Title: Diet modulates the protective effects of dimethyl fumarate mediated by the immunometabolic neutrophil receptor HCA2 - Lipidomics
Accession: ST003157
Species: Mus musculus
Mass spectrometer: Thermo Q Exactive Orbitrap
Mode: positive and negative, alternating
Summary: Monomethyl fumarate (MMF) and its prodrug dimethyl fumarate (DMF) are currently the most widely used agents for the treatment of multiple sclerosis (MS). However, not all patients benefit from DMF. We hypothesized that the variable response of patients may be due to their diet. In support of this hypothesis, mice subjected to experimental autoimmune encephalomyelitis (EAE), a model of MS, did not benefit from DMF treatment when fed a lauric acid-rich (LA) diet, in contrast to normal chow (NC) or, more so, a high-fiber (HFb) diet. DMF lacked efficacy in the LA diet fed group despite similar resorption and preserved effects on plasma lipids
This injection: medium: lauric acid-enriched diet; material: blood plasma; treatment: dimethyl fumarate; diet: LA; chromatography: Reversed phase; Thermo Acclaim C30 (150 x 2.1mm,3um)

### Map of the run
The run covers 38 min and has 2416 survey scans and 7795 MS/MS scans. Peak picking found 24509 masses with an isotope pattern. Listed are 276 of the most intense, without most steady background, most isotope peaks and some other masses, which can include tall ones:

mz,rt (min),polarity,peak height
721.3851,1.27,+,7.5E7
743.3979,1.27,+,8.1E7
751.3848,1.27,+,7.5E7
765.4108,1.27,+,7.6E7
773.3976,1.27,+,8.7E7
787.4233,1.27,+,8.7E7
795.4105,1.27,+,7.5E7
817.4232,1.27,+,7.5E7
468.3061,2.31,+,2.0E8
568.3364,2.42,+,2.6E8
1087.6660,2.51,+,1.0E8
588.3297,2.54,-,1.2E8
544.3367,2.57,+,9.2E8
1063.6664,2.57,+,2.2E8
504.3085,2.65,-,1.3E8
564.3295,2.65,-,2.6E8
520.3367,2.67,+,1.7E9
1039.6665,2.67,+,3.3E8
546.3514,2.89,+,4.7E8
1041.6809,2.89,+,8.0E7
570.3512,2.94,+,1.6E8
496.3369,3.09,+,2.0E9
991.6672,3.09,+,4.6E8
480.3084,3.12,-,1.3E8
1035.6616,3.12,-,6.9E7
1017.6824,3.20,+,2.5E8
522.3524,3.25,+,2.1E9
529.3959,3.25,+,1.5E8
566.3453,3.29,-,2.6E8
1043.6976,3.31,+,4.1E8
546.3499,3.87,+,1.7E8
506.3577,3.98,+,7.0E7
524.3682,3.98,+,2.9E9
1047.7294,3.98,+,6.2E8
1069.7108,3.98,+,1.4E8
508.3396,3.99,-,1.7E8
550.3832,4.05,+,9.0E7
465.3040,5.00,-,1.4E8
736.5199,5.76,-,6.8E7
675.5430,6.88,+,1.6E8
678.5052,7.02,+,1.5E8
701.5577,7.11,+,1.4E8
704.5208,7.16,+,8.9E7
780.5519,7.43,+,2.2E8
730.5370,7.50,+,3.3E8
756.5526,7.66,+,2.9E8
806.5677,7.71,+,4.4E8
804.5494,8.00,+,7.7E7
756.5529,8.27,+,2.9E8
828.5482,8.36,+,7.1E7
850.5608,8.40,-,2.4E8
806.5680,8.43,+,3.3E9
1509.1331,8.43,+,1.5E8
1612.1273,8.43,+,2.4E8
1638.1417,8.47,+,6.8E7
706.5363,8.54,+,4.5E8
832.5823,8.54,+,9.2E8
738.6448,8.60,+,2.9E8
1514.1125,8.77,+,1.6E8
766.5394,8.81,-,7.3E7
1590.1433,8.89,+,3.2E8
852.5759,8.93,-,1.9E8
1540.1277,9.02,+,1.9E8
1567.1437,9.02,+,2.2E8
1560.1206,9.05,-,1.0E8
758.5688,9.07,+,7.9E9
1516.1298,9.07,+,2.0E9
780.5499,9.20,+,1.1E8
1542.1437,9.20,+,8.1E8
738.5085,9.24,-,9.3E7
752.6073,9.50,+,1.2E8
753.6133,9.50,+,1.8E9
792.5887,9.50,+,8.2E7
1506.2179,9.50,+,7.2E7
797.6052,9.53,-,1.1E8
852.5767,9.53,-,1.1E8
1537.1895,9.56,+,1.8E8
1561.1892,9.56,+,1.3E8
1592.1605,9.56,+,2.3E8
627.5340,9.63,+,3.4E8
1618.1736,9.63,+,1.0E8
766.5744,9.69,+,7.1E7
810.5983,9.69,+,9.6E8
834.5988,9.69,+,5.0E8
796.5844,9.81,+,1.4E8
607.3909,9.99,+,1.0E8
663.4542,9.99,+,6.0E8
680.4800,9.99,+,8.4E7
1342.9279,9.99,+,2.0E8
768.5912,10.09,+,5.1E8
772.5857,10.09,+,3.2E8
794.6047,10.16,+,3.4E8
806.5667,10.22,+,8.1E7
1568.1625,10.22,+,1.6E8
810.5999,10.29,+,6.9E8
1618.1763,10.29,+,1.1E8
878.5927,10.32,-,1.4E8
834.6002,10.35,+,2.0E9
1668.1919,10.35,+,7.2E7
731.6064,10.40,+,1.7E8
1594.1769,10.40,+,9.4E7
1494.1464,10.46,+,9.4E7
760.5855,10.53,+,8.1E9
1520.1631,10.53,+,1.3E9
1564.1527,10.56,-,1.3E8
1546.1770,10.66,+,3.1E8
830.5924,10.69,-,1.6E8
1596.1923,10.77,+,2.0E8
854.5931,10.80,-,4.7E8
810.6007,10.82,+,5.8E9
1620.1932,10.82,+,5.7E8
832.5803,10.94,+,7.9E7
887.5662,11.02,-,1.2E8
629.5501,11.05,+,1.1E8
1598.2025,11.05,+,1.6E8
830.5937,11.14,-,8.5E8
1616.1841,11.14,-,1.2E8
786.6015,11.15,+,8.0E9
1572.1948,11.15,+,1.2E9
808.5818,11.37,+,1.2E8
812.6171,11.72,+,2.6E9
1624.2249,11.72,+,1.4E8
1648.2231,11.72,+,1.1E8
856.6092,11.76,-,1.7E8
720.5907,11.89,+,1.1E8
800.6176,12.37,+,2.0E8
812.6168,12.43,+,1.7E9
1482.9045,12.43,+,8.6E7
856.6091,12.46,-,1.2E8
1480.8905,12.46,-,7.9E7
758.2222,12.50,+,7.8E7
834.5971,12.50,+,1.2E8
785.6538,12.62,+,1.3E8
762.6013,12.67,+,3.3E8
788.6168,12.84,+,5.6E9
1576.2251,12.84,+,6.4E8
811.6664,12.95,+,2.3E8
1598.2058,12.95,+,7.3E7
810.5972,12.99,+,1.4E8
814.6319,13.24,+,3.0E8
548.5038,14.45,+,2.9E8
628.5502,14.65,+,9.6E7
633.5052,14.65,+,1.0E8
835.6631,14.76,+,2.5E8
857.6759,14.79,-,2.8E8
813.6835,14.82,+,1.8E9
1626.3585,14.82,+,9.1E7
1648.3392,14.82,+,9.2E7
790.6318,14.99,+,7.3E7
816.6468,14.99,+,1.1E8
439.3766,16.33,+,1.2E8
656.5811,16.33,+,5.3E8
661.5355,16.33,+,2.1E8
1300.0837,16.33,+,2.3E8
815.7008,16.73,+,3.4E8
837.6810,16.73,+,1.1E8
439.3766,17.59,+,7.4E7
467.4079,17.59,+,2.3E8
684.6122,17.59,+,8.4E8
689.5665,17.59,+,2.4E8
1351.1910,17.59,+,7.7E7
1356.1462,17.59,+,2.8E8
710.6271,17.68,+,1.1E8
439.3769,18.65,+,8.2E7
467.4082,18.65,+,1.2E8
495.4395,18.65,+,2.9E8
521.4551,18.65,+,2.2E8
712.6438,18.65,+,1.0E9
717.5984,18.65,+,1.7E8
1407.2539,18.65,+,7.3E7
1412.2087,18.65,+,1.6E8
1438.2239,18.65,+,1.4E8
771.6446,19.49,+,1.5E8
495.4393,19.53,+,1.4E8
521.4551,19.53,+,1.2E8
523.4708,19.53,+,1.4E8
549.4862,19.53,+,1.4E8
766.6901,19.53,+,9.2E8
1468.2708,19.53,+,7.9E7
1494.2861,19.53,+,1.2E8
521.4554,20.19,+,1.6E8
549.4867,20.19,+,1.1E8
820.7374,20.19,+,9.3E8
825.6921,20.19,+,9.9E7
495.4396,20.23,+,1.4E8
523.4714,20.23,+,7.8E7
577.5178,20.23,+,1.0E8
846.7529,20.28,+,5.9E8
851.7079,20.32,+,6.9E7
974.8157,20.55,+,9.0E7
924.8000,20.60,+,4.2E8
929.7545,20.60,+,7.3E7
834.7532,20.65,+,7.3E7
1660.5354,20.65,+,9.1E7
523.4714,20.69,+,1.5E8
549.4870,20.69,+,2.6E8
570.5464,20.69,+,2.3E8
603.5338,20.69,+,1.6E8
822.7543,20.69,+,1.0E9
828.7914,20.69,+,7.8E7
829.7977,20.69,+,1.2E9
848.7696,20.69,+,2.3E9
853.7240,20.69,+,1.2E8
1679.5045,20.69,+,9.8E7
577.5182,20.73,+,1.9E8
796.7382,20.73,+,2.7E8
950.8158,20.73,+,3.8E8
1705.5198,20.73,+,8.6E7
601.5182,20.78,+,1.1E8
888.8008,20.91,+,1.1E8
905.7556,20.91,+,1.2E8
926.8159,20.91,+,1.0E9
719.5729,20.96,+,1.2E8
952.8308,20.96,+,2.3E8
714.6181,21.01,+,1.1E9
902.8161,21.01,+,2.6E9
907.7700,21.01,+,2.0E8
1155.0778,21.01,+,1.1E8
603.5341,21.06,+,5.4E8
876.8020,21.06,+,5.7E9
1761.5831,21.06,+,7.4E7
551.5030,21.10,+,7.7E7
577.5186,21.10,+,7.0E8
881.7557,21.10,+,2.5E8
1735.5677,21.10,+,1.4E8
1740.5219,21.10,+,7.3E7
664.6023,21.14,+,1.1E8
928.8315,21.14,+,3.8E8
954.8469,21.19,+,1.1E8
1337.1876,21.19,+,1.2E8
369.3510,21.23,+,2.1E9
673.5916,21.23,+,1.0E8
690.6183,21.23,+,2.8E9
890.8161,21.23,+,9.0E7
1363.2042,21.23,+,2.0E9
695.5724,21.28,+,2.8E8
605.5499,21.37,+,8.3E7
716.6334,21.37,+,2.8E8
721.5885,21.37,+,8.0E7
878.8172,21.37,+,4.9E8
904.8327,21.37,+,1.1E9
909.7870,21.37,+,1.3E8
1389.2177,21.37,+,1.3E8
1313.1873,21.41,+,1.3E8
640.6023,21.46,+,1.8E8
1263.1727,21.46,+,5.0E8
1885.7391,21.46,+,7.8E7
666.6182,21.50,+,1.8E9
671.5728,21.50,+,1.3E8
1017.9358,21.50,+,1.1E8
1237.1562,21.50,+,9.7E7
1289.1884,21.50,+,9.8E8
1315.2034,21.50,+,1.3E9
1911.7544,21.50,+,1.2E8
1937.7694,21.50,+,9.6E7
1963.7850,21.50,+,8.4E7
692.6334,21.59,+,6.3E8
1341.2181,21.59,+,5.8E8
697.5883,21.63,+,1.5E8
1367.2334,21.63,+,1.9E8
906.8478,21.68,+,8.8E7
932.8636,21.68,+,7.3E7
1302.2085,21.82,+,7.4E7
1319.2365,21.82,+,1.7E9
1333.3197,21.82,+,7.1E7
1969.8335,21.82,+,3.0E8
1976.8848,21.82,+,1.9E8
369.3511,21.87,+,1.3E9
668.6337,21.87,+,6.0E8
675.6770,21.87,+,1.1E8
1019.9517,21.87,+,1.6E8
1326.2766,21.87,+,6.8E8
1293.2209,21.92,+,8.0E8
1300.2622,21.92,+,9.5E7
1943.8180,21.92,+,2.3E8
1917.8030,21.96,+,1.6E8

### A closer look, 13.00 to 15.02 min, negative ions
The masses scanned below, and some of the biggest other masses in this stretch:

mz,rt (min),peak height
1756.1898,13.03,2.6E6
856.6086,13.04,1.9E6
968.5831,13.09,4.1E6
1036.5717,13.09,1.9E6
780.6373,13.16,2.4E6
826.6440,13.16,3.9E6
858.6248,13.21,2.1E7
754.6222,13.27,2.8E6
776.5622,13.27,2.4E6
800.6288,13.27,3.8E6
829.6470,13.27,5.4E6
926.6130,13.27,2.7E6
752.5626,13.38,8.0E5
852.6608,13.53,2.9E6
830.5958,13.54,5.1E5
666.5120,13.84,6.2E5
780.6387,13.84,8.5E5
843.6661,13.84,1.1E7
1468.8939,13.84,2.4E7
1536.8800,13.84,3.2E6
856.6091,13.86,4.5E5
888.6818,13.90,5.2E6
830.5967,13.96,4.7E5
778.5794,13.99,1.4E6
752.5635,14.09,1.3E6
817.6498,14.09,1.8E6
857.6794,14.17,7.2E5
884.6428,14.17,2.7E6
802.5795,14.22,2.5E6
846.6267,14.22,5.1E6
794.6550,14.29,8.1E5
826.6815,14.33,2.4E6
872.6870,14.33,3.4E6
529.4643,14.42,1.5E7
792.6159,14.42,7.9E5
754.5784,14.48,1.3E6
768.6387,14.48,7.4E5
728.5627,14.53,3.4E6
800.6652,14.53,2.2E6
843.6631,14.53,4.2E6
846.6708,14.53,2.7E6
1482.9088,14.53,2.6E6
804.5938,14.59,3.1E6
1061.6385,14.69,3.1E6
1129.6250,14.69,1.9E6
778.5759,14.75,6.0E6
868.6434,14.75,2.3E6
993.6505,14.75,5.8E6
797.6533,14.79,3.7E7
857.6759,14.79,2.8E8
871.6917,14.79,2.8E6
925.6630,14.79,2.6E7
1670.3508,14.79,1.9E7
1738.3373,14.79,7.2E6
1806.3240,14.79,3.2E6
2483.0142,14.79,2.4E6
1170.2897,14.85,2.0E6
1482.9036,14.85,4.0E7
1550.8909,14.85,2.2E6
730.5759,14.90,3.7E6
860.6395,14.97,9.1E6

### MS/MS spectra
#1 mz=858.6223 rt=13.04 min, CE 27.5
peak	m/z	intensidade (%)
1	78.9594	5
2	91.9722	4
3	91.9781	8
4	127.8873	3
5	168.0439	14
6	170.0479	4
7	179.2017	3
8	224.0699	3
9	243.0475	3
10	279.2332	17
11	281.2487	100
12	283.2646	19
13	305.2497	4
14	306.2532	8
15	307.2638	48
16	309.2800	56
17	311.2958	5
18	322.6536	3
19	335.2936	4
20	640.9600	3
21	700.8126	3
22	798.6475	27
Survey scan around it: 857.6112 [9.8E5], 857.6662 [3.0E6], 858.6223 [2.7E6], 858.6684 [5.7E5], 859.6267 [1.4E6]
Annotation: C47H89NO10P-; most likely C46H88NO8P as [M+HCOO]-. No structure assigned. Class: Glycerophospholipids.
Peaks:
- 78.9594 O3P-
- 168.0439 C4H11NO4P-
- 279.2332 C18H31O2-
- 281.2487 C18H33O2-
- 283.2646 C18H35O2-
- 307.2638 C20H35O2-
- 309.2800 C20H37O2-
- 311.2958 C20H39O2-

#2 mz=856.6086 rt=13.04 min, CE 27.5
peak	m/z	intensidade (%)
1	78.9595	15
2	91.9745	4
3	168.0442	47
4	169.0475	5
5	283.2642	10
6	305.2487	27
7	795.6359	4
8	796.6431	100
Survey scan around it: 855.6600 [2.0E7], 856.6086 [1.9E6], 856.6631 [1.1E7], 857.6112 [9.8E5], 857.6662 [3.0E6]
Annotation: Tentative composition C47H87NO10P-. The spectrum may be mixed.
Peaks:
- 78.9595 O3P-
- 168.0442 C4H11NO4P-
- 283.2642 C18H35O2-
- 305.2487 C20H33O2-

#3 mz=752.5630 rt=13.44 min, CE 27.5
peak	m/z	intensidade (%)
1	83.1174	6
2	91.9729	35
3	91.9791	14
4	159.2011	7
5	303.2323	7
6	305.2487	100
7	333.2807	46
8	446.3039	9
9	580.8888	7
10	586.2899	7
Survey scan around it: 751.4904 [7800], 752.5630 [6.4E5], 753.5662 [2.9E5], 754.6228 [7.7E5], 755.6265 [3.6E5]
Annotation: C43H79NO7P-; most likely C43H80NO7P as [M-H]-. No structure assigned. Class: Glycerophospholipids.
Peaks:
- 303.2323 C20H31O2-
- 305.2487 C20H33O2-
- 333.2807 C22H37O2-
- 446.3039 C23H45NO5P-

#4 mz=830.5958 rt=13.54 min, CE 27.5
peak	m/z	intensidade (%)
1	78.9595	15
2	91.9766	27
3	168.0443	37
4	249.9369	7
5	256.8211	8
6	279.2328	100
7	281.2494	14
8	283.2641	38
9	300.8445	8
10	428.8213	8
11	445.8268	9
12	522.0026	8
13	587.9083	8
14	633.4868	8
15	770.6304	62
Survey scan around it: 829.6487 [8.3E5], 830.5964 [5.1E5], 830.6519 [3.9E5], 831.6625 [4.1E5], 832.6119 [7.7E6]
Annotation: C45H85NO10P-; most likely C44H84NO8P as [M+HCOO]-. No structure assigned.
Peaks:
- 78.9595 O3P-
- 168.0443 C4H11NO4P-
- 279.2328 C18H31O2-
- 281.2494 C18H33O2-
- 283.2641 C18H35O2-

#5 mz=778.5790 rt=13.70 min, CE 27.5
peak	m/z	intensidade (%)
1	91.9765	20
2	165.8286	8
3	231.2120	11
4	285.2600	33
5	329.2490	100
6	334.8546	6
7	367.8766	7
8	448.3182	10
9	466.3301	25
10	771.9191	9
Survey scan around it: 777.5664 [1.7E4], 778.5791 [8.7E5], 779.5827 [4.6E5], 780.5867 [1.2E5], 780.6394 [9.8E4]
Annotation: C45H82NO7P, [M-H]-: PE O-40:5 or an isomer (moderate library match).
Peaks:
- 231.2120 C17H27-
- 285.2600 C21H33-
- 329.2490 C22H33O2-
- 448.3182 C23H47NO5P-
- 466.3301 C23H49NO6P-

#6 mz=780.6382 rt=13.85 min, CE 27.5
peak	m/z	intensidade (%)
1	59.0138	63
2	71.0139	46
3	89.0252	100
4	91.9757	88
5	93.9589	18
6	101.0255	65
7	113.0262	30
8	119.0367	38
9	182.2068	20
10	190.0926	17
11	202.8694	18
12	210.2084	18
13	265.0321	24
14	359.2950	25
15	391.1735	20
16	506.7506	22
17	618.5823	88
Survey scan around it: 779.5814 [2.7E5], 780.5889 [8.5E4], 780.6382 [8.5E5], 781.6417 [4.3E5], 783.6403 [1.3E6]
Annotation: C46H86NO8-; most likely C46H87NO8 as [M-H]-. No structure assigned.
Peaks:
- 59.0138 C2H3O2-
- 71.0139 C3H3O2-
- 89.0252 C3H5O3-
- 101.0255 C4H5O3-
- 119.0367 C4H7O4-
- 359.2950 C24H39O2-
- 618.5823 C40H76NO3-

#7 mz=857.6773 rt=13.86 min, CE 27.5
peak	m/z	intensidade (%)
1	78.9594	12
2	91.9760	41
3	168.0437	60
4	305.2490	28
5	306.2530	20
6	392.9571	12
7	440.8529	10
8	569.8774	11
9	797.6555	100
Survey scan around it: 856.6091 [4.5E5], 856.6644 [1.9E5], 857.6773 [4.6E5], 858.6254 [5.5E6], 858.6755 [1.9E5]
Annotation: Level 3: SM 42:2;O2 | C47H93N2O6P | [M+HCOO]-. Only the total of carbons and double bonds is known.
Peaks:
- 78.9594 O3P-
- 168.0437 C4H11NO4P-
- 305.2490 C20H33O2-
- 797.6555 C46H90N2O6P-

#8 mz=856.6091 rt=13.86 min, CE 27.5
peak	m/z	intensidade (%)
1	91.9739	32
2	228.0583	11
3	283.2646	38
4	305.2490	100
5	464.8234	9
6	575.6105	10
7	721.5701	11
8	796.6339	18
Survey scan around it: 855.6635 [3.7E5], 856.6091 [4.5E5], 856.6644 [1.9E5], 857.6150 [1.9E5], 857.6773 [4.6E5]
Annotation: C47H87NO10P-; most likely C46H86NO8P as [M+HCOO]-. No structure assigned.
Peaks:
- 283.2646 C18H35O2-
- 305.2490 C20H33O2-
- 575.6105 C40H79O-

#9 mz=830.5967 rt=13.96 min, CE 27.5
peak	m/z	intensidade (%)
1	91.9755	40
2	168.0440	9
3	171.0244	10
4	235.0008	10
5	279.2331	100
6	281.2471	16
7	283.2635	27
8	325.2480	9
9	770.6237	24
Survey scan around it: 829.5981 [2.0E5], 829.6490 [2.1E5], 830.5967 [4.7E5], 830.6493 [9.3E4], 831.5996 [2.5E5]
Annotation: Composition C45H85NO10P-; not identified further.
Peaks:
- 168.0440 C4H11NO4P-
- 235.0008 C7H8O7P-
- 279.2331 C18H31O2-
- 281.2471 C18H33O2-
- 283.2635 C18H35O2-

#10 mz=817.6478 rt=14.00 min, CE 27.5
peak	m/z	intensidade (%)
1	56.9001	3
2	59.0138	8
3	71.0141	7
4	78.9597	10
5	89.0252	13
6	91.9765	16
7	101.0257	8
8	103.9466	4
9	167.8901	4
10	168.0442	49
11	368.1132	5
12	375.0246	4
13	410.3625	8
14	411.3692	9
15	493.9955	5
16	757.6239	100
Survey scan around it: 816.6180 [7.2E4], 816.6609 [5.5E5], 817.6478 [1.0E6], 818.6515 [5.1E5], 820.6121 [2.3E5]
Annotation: Lipid: SM 39:1;O2 (C44H89N2O6P, [M+HCOO]-). Sum composition; the individual chains are not resolved.
Peaks:
- 59.0138 C2H3O2-
- 71.0141 C3H3O2-
- 78.9597 O3P-
- 89.0252 C3H5O3-
- 101.0257 C4H5O3-
- 168.0442 C4H11NO4P-
- 410.3625 C25H48NO3-
- 757.6239 C43H86N2O6P-

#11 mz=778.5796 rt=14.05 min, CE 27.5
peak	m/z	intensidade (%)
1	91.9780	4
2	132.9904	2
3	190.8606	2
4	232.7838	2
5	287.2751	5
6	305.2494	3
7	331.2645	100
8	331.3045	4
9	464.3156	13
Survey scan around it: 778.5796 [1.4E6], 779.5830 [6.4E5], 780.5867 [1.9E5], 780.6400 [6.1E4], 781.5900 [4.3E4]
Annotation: [M-H]- of PE O-40:5, C45H82NO7P.
Peaks:
- 287.2751 C21H35-
- 331.2645 C22H35O2-
- 331.3045 C23H39O-
- 464.3156 C23H47NO6P-

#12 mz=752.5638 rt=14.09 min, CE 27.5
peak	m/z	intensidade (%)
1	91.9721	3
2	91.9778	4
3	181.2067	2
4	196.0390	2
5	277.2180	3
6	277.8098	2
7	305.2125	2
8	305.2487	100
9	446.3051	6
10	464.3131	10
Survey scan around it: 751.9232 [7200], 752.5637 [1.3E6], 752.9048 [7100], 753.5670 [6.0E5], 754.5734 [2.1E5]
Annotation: C43H79NO7P-; most likely C43H80NO7P as [M-H]-. No structure assigned.
Peaks:
- 305.2487 C20H33O2-
- 446.3051 C23H45NO5P-
- 464.3131 C23H47NO6P-

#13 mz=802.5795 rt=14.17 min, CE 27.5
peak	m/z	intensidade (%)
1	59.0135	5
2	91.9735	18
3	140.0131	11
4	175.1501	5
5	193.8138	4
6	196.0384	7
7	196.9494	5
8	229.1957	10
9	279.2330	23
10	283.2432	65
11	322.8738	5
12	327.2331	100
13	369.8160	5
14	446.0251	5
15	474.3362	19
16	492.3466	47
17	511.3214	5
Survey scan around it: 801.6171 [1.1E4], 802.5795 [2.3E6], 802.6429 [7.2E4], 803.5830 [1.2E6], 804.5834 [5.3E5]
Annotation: C47H81NO7P-; most likely C47H82NO7P as [M-H]-. No structure assigned.
Peaks:
- 59.0135 C2H3O2-
- 140.0131 C2H7NO4P-
- 175.1501 C13H19-
- 196.0384 C5H11NO5P-
- 229.1957 C17H25-
- 279.2330 C18H31O2-
- 283.2432 C21H31-
- 474.3362 C25H49NO5P-
- 511.3214 C28H48O6P-

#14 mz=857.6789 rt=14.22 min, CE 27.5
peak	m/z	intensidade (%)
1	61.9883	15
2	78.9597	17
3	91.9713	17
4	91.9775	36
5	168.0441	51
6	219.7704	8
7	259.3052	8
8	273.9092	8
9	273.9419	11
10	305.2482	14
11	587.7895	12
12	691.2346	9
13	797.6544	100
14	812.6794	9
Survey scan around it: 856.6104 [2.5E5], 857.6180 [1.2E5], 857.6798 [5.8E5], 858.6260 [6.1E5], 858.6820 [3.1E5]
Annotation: SM 42:2;O2, C47H93N2O6P, [M+HCOO]-; sphingomyelin by its class-specific fragments.
Peaks:
- 78.9597 O3P-
- 168.0441 C4H11NO4P-
- 797.6544 C46H90N2O6P-

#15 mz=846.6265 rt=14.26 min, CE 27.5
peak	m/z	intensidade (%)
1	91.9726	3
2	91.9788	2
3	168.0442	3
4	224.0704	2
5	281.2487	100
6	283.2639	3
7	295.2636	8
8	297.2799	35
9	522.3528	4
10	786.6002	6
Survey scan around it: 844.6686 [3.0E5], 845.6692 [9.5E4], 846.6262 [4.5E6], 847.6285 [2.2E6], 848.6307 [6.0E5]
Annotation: phosphatidylcholine; PC 18:1_19:0; C45H88NO8P; [M+HCOO]-. Double-bond positions are not determined.
Peaks:
- 281.2487 C18H33O2-
- 295.2636 C19H35O2-
- 297.2799 C19H37O2-
- 786.6002 C44H85NO8P-

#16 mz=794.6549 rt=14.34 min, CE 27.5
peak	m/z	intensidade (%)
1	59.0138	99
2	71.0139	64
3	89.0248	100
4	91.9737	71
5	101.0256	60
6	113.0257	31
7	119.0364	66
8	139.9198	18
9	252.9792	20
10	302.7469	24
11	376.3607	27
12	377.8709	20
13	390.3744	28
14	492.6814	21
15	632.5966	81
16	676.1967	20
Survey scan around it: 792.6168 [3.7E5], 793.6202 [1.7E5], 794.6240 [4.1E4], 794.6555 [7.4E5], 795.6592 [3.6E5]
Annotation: [M-H]- of HexCer 41:2;O2, C47H89NO8.
Peaks:
- 59.0138 C2H3O2-
- 71.0139 C3H3O2-
- 89.0248 C3H5O3-
- 101.0256 C4H5O3-
- 113.0257 C5H5O3-
- 119.0364 C4H7O4-
- 376.3607 C25H46NO-
- 390.3744 C26H48NO-
- 632.5966 C41H78NO3-

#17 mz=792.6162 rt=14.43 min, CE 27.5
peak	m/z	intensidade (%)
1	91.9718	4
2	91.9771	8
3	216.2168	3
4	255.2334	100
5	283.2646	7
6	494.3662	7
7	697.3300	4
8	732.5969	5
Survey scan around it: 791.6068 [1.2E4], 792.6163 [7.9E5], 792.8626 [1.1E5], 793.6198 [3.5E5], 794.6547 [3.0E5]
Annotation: Tentatively the lipid PC O-33:0 (C41H84NO7P, [M+CH3COO]-). This scan alone may not settle the call.
Peaks:
- 255.2334 C16H31O2-
- 283.2646 C18H35O2-
- 494.3662 C25H53NO6P-
- 732.5969 C41H83NO7P-

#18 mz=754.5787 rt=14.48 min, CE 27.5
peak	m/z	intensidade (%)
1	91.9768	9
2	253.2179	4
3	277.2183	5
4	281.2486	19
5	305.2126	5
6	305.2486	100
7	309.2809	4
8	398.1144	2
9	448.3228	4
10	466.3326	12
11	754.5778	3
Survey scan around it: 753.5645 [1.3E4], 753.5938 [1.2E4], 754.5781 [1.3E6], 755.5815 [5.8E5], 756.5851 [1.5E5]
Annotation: Elutes with scan 17, and the two masses fit one molecule, C41H84NO7P, as [M+CH3COO]- there and [M+Na-2H]- here. From this scan alone: C43H81NO7P-; most likely C43H82NO7P as [M-H]-. No structure assigned.
Peaks:
- 253.2179 C16H29O2-
- 277.2183 C18H29O2-
- 281.2486 C18H33O2-
- 305.2126 C19H29O3-
- 305.2486 C20H33O2-
- 466.3326 C23H49NO6P-
- 754.5778 C43H81NO7P- (precursor)

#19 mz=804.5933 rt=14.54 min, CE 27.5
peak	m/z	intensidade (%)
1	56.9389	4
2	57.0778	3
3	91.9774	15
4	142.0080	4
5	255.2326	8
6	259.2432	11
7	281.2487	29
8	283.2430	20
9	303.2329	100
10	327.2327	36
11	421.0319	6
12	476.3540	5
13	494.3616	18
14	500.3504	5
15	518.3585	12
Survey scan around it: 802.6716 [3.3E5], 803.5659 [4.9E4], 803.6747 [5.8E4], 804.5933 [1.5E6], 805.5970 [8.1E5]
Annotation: C47H83NO7P-; most likely C47H84NO7P as [M-H]-. No structure assigned. Class: Glycerophospholipids.
Peaks:
- 255.2326 C16H31O2-
- 259.2432 C19H31-
- 281.2487 C18H33O2-
- 283.2430 C21H31-
- 303.2329 C20H31O2-
- 476.3540 C25H51NO5P-
- 500.3504 C27H51NO5P-

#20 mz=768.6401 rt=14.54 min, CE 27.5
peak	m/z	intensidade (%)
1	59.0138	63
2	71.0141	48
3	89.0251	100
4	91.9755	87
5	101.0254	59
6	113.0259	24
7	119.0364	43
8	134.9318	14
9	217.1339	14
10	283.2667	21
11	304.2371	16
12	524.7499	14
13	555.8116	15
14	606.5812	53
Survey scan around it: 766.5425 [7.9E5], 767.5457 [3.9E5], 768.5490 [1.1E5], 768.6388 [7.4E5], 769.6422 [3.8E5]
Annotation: C45H86NO8-; most likely C45H87NO8 as [M-H]-. No structure assigned.
Peaks:
- 59.0138 C2H3O2-
- 71.0141 C3H3O2-
- 89.0251 C3H5O3-
- 101.0254 C4H5O3-
- 113.0259 C5H5O3-
- 119.0364 C4H7O4-
- 283.2667 C18H35O2-
- 606.5812 C39H76NO3-

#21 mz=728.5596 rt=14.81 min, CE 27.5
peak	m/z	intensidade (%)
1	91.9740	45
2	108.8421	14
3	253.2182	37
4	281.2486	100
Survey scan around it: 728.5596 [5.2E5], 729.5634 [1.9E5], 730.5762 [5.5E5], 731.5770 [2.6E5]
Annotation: C41H79NO7P-; most likely C41H80NO7P as [M-H]-. No structure assigned. Class: Glycerophospholipids.
Peaks:
- 253.2182 C16H29O2-
- 281.2486 C18H33O2-

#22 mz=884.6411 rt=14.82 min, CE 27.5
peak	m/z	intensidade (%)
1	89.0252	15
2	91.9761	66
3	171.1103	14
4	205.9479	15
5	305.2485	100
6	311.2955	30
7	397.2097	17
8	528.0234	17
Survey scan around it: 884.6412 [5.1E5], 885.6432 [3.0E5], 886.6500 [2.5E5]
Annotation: C49H91NO10P-; most likely C48H90NO8P as [M+HCOO]-. No structure assigned.
Peaks:
- 89.0252 C3H5O3-
- 305.2485 C20H33O2-
- 311.2955 C20H39O2-

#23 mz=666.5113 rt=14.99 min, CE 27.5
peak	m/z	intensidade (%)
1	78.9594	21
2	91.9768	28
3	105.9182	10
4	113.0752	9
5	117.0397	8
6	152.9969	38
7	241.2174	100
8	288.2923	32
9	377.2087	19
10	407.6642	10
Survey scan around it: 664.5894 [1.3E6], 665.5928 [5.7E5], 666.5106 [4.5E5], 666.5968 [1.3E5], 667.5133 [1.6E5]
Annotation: Formula candidates: C35H73NO8P- 0.36.

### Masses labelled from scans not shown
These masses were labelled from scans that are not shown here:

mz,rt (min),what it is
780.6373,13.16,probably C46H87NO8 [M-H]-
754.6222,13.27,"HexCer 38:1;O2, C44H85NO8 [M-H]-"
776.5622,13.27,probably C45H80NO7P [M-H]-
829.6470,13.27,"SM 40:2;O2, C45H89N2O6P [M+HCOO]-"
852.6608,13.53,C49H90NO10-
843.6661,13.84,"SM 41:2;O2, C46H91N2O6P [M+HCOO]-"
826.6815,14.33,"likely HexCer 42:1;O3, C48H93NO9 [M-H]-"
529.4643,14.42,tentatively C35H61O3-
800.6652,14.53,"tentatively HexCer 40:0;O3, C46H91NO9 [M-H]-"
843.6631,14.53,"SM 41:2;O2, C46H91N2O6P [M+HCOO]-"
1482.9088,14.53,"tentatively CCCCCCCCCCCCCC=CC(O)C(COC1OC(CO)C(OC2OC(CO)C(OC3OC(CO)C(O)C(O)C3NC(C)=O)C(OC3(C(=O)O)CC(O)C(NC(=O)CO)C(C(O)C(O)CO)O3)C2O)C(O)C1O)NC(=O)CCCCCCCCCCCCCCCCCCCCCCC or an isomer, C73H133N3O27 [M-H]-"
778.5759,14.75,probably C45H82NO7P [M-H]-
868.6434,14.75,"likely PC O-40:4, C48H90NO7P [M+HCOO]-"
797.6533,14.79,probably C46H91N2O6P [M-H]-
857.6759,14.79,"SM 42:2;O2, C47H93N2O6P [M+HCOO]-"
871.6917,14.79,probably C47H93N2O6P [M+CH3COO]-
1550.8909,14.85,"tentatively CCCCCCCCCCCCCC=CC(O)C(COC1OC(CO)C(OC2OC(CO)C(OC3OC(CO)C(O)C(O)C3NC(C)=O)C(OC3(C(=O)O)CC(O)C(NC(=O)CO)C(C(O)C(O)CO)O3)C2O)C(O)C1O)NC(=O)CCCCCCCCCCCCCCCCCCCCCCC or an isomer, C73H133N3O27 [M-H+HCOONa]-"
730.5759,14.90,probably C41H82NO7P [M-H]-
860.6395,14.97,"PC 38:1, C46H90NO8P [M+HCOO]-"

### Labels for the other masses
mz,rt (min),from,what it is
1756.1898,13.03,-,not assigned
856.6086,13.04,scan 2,tentatively C47H87NO10P- (the spectrum may be mixed)
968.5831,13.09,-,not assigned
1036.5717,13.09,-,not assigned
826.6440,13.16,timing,probably [M+HCOO]- of the molecule that gives 780.6373 (C46H87NO8)
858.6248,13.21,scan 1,probably C46H88NO8P [M+HCOO]-
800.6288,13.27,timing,probably [M+HCOO]- of the molecule that gives 754.6222 (HexCer 38:1;O2)
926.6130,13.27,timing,probably [M+HCOO+HCOONa]- of the molecule that gives 858.6248 (C46H88NO8P)
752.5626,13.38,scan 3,probably C43H80NO7P [M-H]-
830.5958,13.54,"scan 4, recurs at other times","probably C44H84NO8P [M+HCOO]- (perhaps background, or a peak's tail)"
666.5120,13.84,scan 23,not assigned
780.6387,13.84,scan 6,probably C46H87NO8 [M-H]-
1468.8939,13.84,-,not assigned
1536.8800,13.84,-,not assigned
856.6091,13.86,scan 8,probably C46H86NO8P [M+HCOO]-
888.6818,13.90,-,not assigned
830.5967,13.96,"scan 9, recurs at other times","C45H85NO10P- (perhaps background, or a peak's tail)"
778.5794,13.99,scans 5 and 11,"PE O-40:5, C45H82NO7P [M-H]-"
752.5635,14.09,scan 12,probably C43H80NO7P [M-H]-
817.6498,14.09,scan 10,"SM 39:1;O2, C44H89N2O6P [M+HCOO]-"
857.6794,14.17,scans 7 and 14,"SM 42:2;O2, C47H93N2O6P [M+HCOO]-"
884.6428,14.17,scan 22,probably C48H90NO8P [M+HCOO]-
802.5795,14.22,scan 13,probably C47H82NO7P [M-H]-
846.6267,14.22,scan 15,"PC 18:1_19:0, C45H88NO8P [M+HCOO]-"
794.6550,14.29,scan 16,"HexCer 41:2;O2, C47H89NO8 [M-H]-"
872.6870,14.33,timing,probably [M+HCOO]- of the molecule that gives 826.6815 (likely HexCer 42:1;O3)
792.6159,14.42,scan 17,"tentatively PC O-33:0, C41H84NO7P [M+CH3COO]-"
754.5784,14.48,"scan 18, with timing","probably C43H82NO7P [M-H]-, though it may just be [M+Na-2H]- of the molecule that gives 792.6159 (tentatively PC O-33:0)"
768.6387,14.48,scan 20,probably C45H87NO8 [M-H]-
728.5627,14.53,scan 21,probably C41H80NO7P [M-H]-
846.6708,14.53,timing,probably [M+HCOO]- of the molecule that gives 800.6652 (tentatively HexCer 40:0;O3)
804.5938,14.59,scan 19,probably C47H84NO7P [M-H]-
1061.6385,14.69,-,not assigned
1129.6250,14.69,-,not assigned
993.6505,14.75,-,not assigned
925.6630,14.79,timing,probably [M+HCOO+HCOONa]- of the molecule that gives 857.6759 (SM 42:2;O2)
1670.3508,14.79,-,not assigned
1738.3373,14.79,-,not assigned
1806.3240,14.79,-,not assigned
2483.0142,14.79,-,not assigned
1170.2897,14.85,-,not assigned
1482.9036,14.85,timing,probably [M-H]- of the molecule that gives 1550.8909 (C73H133N3O27)

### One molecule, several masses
- At 13.16 min, 2 masses probably come from one molecule, C46H87NO8: 780.6373 [M-H]- and 826.6440 [M+HCOO]-.
- At 13.21 min, 2 masses probably come from one molecule, C46H88NO8P: 858.6248 [M+HCOO]- and 926.6130 [M+HCOO+HCOONa]-.
- At 13.27 min, 2 masses probably come from one molecule, HexCer 38:1;O2 (C44H85NO8): 754.6222 [M-H]- and 800.6288 [M+HCOO]-.
- At 14.33 min, 2 masses probably come from one molecule, likely HexCer 42:1;O3 (C48H93NO9): 826.6815 [M-H]- and 872.6870 [M+HCOO]-.
- At 14.53 min, 2 masses probably come from one molecule, tentatively HexCer 40:0;O3 (C46H91NO9): 800.6652 [M-H]- and 846.6708 [M+HCOO]-.
- At 14.79 min, 2 masses probably come from one molecule, SM 42:2;O2 (C47H93N2O6P): 857.6759 [M+HCOO]- and 925.6630 [M+HCOO+HCOONa]-.
- At 14.85 min, 2 masses probably come from one molecule, tentatively CCCCCCCCCCCCCC=CC(O)C(COC1OC(CO)C(OC2OC(CO)C(OC3OC(CO)C(O)C(O)C3NC(C)=O)C(OC3(C(=O)O)CC(O)C(NC(=O)CO)C(C(O)C(O)CO)O3)C2O)C(O)C1O)NC(=O)CCCCCCCCCCCCCCCCCCCCCCC or an isomer (C73H133N3O27): 1550.8909 [M-H+HCOONa]- and 1482.9036 [M-H]-.